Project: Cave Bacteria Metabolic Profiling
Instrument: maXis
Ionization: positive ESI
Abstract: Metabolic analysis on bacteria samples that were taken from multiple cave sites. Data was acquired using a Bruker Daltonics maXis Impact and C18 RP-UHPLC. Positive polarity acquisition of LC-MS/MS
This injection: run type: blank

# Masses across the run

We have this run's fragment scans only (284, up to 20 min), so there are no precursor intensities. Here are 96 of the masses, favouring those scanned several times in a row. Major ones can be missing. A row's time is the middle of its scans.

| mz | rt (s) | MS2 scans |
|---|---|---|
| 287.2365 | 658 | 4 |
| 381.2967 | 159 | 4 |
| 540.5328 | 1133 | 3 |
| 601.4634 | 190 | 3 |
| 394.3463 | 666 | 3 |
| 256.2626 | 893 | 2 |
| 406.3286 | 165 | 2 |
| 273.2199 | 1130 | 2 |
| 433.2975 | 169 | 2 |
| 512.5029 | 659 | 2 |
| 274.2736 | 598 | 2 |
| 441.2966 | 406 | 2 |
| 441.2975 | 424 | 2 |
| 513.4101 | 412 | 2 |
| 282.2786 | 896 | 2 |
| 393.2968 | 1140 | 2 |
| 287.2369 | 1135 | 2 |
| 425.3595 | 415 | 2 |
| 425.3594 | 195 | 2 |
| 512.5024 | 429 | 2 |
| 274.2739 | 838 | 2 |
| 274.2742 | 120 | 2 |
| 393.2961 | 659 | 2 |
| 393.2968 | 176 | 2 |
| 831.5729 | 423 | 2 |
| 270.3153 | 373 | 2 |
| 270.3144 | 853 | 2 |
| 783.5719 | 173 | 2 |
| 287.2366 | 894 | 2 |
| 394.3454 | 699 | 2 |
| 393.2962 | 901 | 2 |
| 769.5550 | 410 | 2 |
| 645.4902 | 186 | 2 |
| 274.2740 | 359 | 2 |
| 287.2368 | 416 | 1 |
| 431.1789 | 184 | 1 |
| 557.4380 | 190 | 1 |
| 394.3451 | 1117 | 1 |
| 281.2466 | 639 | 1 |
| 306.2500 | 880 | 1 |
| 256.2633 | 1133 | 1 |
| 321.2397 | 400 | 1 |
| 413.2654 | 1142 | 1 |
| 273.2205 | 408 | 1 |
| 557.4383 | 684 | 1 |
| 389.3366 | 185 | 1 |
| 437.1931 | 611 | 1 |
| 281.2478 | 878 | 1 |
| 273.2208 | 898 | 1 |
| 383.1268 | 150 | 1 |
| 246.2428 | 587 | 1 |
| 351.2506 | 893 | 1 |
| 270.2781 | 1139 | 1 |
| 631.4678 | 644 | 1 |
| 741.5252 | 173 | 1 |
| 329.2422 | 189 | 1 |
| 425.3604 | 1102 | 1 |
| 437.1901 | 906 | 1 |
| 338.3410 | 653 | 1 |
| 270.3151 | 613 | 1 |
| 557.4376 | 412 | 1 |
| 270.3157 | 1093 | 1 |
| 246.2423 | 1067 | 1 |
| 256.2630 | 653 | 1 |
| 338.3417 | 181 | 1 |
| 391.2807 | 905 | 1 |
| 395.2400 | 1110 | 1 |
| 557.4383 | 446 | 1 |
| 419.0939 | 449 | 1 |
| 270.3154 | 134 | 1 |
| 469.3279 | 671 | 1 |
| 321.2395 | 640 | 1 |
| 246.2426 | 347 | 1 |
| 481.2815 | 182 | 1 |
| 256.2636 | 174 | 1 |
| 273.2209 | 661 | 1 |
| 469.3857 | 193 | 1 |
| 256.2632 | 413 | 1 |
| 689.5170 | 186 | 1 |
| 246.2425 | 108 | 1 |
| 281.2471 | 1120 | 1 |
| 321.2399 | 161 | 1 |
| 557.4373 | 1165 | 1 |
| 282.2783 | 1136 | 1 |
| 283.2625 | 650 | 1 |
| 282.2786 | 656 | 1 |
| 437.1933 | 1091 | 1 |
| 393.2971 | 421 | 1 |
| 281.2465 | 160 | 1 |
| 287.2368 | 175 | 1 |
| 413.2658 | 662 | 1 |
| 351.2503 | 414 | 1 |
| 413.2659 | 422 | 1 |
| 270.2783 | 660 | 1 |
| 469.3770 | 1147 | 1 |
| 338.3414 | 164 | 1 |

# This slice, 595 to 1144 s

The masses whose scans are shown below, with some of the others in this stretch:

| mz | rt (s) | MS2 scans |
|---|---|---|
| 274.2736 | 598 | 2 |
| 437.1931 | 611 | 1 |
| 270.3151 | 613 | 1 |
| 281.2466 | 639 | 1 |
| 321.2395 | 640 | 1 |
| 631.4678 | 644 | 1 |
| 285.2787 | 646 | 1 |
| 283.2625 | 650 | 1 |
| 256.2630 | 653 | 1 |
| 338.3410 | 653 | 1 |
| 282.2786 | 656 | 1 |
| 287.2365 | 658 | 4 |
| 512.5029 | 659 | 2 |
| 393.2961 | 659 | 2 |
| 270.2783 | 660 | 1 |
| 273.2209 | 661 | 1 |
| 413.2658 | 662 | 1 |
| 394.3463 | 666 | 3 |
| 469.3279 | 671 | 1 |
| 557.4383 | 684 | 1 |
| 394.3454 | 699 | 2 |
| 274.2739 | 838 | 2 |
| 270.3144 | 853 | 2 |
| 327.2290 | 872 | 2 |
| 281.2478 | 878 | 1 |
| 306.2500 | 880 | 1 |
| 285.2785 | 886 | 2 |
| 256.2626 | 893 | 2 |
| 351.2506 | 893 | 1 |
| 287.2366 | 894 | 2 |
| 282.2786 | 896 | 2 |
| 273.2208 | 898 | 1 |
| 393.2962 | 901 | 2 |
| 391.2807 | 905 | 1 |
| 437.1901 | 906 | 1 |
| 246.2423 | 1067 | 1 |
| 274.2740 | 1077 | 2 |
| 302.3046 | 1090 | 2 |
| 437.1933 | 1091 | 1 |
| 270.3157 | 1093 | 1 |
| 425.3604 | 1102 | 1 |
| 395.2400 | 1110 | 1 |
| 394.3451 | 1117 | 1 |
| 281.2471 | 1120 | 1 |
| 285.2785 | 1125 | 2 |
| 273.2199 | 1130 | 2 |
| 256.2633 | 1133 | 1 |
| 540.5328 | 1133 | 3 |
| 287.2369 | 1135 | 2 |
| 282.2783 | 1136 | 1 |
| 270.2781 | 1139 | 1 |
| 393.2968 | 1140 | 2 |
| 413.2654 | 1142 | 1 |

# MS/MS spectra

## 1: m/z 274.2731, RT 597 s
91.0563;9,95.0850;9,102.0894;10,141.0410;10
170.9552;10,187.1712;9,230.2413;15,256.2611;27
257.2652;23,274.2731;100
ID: Best ion formula, uncertain: C16H36NO2+.

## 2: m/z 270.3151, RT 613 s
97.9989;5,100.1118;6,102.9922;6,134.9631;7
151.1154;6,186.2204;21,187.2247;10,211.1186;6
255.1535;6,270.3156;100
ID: Best ion formula, uncertain: C18H40N+.

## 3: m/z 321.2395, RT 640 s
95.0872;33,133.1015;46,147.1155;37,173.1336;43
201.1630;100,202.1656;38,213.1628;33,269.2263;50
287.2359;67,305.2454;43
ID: Candidate ion formulas, none certain: C20H33O3+ 0.17. Low-mass fragments fit 95.0872 C7H11+.

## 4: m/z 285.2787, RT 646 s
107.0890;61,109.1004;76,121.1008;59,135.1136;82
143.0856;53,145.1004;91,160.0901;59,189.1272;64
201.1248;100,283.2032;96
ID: Best ion formula, uncertain: C18H37O2+. This scan alone may not settle the call. Some main peaks are unassigned, so the spectrum may be mixed.

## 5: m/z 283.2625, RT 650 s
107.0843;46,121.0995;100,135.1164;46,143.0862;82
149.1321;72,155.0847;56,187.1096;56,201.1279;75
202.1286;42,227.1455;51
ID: Best ion formula, uncertain: C18H35O2+. Some main peaks are unassigned, so the spectrum may be mixed.

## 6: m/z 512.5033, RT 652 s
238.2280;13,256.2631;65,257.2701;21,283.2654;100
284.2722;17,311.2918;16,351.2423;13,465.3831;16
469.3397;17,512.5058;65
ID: Best ion formula, uncertain: C32H66NO3+.

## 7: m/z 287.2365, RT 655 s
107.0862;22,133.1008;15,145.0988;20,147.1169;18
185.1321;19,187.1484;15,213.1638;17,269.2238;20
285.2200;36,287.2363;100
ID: Ion formula C20H31O+; adduct and structure open.

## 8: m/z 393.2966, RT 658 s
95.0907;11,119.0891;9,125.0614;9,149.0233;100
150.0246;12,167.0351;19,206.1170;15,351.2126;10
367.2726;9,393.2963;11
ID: Best ion formula, uncertain: C22H42NaO4+. This scan alone may not settle the call.

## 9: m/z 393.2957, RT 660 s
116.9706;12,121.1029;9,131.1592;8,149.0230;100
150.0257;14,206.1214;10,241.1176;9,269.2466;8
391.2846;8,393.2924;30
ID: Best ion formula, uncertain: C22H42NaO4+. This scan alone may not settle the call.

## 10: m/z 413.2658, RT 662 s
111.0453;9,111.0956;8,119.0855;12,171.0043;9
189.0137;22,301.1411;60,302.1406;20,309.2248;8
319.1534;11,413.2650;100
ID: [M+Na]+ of C24H38O4; a weak lead is Dioctyl Phthalate, CCCCCCCCOC(=O)c1ccccc1C(=O)OCCCCCCCC or something close to it.

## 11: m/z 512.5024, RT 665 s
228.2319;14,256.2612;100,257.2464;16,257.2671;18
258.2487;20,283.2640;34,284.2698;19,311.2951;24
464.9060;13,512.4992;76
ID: Best ion formula, uncertain: C32H66NO3+.

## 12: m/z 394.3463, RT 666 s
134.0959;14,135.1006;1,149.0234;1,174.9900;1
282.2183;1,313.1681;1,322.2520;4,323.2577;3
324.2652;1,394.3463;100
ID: Best ion formula, uncertain: C28H44N+. This spectrum alone may not be enough to confirm it.
Possible structures for C28H43N [M+H]+ (probability):
  DODPA, CC(C)(C)CC(C)(C)c1ccc(Nc2ccc(C(C)(C)CC(C)(C)C)cc2)cc1 0.25
  none of these 0.75

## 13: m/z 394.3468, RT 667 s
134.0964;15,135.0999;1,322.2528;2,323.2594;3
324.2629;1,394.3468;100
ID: Ion C28H44N+, likely [M+H]+ of C28H43N; structure open.

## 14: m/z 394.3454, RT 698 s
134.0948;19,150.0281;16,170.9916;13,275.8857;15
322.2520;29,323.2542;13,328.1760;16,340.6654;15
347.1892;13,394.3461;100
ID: Best ion formula, uncertain: C28H44N+. This spectrum alone may not be enough to confirm it. Some main peaks are unassigned, so the spectrum may be mixed.

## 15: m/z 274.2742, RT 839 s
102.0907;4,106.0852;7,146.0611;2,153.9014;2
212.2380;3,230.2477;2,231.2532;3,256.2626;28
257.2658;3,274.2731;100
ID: Ion C16H36NO2+, likely [M+H]+ of C16H35NO2; structure open.
Possible structures (probability):
  Palmitic acid, CCCCCCCCCCCCCCCC(=O)O as [M+NH4]+ 0.09
  Lauryldiethanolamine, CCCCCCCCCCCCN(CCO)CCO as [M+H]+ 0.07
  none of these 0.84

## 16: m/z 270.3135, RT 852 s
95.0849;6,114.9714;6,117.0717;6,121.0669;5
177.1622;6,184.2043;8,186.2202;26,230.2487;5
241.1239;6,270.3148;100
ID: Best ion formula, uncertain: C18H40N+. This scan alone may not settle the call.

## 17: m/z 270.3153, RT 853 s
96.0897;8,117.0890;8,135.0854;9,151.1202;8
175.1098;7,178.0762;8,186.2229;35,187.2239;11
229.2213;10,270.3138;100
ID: Best ion formula, uncertain: C18H40N+.

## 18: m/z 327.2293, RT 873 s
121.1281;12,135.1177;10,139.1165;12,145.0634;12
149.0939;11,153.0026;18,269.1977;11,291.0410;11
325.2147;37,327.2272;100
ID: Low-mass fragments fit 135.1177 C10H15+.

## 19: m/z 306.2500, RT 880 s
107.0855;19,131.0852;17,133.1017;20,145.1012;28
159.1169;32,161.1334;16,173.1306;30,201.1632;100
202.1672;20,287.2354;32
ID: Best ion formula, uncertain: C20H33O2+. The selected precursor is its M+1 isotope peak.

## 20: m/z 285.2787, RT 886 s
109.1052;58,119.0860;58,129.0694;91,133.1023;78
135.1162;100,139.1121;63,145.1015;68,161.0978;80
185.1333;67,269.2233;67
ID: Best ion formula, uncertain: C18H37O2+. This scan alone may not settle the call. Some main peaks are unassigned, so the spectrum may be mixed.

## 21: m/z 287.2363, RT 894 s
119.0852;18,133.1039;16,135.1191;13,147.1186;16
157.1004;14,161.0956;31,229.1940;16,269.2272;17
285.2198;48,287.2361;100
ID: Ion formula C20H31O+; adduct and structure open.

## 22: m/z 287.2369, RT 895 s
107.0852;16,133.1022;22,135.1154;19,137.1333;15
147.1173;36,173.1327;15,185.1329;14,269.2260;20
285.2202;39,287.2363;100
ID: Ion formula C20H31O+; adduct and structure open.

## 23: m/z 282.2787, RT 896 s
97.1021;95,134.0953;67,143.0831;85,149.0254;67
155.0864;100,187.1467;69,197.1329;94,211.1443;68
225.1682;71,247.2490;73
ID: Best ion formula, uncertain: C18H36NO+. Some main peaks are unassigned, so the spectrum may be mixed.

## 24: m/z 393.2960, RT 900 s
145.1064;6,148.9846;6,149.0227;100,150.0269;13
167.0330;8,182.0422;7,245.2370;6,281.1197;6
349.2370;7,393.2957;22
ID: Best ion formula, uncertain: C22H42NaO4+. This spectrum alone may not be enough to confirm it.

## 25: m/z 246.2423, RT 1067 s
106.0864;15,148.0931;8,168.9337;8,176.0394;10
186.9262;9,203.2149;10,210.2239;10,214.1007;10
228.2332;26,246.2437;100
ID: Best ion formula, uncertain: C14H32NO2+.

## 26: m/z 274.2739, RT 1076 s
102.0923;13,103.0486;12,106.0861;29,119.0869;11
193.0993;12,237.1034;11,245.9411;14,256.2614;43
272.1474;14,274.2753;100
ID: Best ion formula, uncertain: C16H36NO2+.

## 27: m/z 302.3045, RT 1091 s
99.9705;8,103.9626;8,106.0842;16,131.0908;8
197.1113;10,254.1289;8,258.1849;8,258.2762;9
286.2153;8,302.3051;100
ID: Best ion formula, uncertain: C18H40NO2+.

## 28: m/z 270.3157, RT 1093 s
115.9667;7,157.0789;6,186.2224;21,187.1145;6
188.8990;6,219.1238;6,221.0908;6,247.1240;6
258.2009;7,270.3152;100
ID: Best ion formula, uncertain: C18H40N+.

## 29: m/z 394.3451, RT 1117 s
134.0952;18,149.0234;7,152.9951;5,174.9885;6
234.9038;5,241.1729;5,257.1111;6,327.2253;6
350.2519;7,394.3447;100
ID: Best ion formula, uncertain: C28H44N+. This scan alone may not settle the call.

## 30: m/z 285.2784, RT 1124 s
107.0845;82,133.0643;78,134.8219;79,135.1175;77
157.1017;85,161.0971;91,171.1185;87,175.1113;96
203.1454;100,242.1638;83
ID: Best ion formula, uncertain: C18H37O2+. This scan alone may not settle the call. Some main peaks are unassigned, so the spectrum may be mixed.

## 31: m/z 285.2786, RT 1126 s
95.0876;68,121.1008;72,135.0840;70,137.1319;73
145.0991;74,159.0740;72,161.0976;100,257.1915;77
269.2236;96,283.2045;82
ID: Best ion formula, uncertain: C18H37O2+. This scan alone may not settle the call. Some main peaks are unassigned, so the spectrum may be mixed.

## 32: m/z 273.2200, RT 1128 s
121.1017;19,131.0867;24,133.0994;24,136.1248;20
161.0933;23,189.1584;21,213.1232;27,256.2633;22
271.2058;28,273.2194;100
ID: Best ion formula, uncertain: C19H29O+. Some main peaks are unassigned, so the spectrum may be mixed.

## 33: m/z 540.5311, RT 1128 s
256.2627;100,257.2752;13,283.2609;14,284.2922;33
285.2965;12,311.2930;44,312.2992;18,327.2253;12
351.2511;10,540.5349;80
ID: Candidate ion formulas, none certain: C34H70NO3+ 0.82. If right, neutral C34H69NO3, [M+H]+.

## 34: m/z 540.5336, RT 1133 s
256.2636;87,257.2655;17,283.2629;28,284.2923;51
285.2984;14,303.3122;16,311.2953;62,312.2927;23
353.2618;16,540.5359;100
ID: Best ion formula, uncertain: C34H70NO3+.

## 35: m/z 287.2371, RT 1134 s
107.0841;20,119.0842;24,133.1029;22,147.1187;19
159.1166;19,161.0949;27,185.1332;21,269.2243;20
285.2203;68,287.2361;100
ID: Ion formula C20H31O+; adduct and structure open.

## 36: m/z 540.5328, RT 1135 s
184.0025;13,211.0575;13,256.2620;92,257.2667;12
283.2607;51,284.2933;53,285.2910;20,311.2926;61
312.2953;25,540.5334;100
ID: Candidate ion formulas, none certain: C34H70NO3+ 0.41.

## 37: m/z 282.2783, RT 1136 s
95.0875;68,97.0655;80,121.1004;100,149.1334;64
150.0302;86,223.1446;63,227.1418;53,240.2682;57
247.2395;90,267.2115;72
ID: Best ion formula, uncertain: C18H36NO+. Some main peaks are unassigned, so the spectrum may be mixed.

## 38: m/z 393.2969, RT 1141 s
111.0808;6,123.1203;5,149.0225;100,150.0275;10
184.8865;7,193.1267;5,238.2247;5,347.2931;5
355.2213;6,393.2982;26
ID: Best ion formula, uncertain: C22H42NaO4+. This scan alone may not settle the call.

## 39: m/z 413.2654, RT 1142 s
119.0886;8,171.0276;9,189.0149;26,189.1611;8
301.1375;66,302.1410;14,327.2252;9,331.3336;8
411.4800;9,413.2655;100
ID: Ion formula C24H38NaO4+; adduct and structure open.

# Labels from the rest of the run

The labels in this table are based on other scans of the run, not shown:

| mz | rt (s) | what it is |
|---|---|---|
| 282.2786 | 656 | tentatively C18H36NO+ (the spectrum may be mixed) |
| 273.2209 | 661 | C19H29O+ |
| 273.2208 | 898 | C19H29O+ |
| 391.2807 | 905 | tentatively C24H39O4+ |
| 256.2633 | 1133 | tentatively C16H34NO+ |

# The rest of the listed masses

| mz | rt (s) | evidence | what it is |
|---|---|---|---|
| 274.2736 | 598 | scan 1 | tentatively C16H36NO2+ |
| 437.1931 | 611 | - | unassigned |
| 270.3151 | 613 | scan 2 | tentatively C18H40N+ |
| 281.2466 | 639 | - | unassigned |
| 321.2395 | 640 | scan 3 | unassigned |
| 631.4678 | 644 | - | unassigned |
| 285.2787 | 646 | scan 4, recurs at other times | tentatively C18H37O2+ (the spectrum may be mixed) (perhaps background, or a peak's tail) |
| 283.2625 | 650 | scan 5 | tentatively C18H35O2+ (the spectrum may be mixed) |
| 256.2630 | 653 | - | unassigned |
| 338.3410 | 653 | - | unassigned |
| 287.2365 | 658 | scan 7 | C20H31O+ |
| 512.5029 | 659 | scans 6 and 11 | tentatively C32H66NO3+ |
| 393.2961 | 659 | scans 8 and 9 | tentatively C22H42NaO4+ |
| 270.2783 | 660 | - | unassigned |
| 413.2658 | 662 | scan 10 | tentatively Dioctyl Phthalate or an isomer, C24H38O4 [M+Na]+, usually a lab contaminant |
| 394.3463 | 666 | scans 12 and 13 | probably C28H43N [M+H]+ |
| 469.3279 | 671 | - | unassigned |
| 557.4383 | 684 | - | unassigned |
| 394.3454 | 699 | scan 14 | tentatively C28H44N+ (the spectrum may be mixed) |
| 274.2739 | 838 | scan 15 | probably C16H35NO2 [M+H]+ |
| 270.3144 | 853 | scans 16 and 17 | tentatively C18H40N+ |
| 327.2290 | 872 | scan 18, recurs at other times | unassigned (perhaps background, or a peak's tail) |
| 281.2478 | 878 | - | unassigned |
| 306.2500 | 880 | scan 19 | perhaps an isotope peak of C20H33O2+ |
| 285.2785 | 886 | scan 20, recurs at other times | tentatively C18H37O2+ (the spectrum may be mixed) (perhaps background, or a peak's tail) |
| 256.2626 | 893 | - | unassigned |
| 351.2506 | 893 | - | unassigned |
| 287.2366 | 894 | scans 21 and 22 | C20H31O+ |
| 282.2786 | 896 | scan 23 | tentatively C18H36NO+ (the spectrum may be mixed) |
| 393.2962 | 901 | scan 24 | tentatively C22H42NaO4+ |
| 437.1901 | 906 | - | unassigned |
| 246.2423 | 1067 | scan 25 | tentatively C14H32NO2+ |
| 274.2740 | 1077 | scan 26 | tentatively C16H36NO2+ |
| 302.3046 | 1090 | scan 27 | tentatively C18H40NO2+ |
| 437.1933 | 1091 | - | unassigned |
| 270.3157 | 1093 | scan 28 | tentatively C18H40N+ |
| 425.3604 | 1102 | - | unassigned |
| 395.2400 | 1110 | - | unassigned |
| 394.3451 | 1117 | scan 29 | tentatively C28H44N+ |
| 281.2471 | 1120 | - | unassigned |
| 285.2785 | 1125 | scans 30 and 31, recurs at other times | tentatively C18H37O2+ (the spectrum may be mixed) (perhaps background, or a peak's tail) |
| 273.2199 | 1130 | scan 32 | tentatively C19H29O+ (the spectrum may be mixed) |
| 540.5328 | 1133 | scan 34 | tentatively C34H70NO3+ |
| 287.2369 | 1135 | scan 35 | C20H31O+ |
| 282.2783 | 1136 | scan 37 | tentatively C18H36NO+ (the spectrum may be mixed) |
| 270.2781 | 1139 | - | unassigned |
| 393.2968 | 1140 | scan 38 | tentatively C22H42NaO4+ |
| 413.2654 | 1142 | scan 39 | probably C24H38NaO4+ |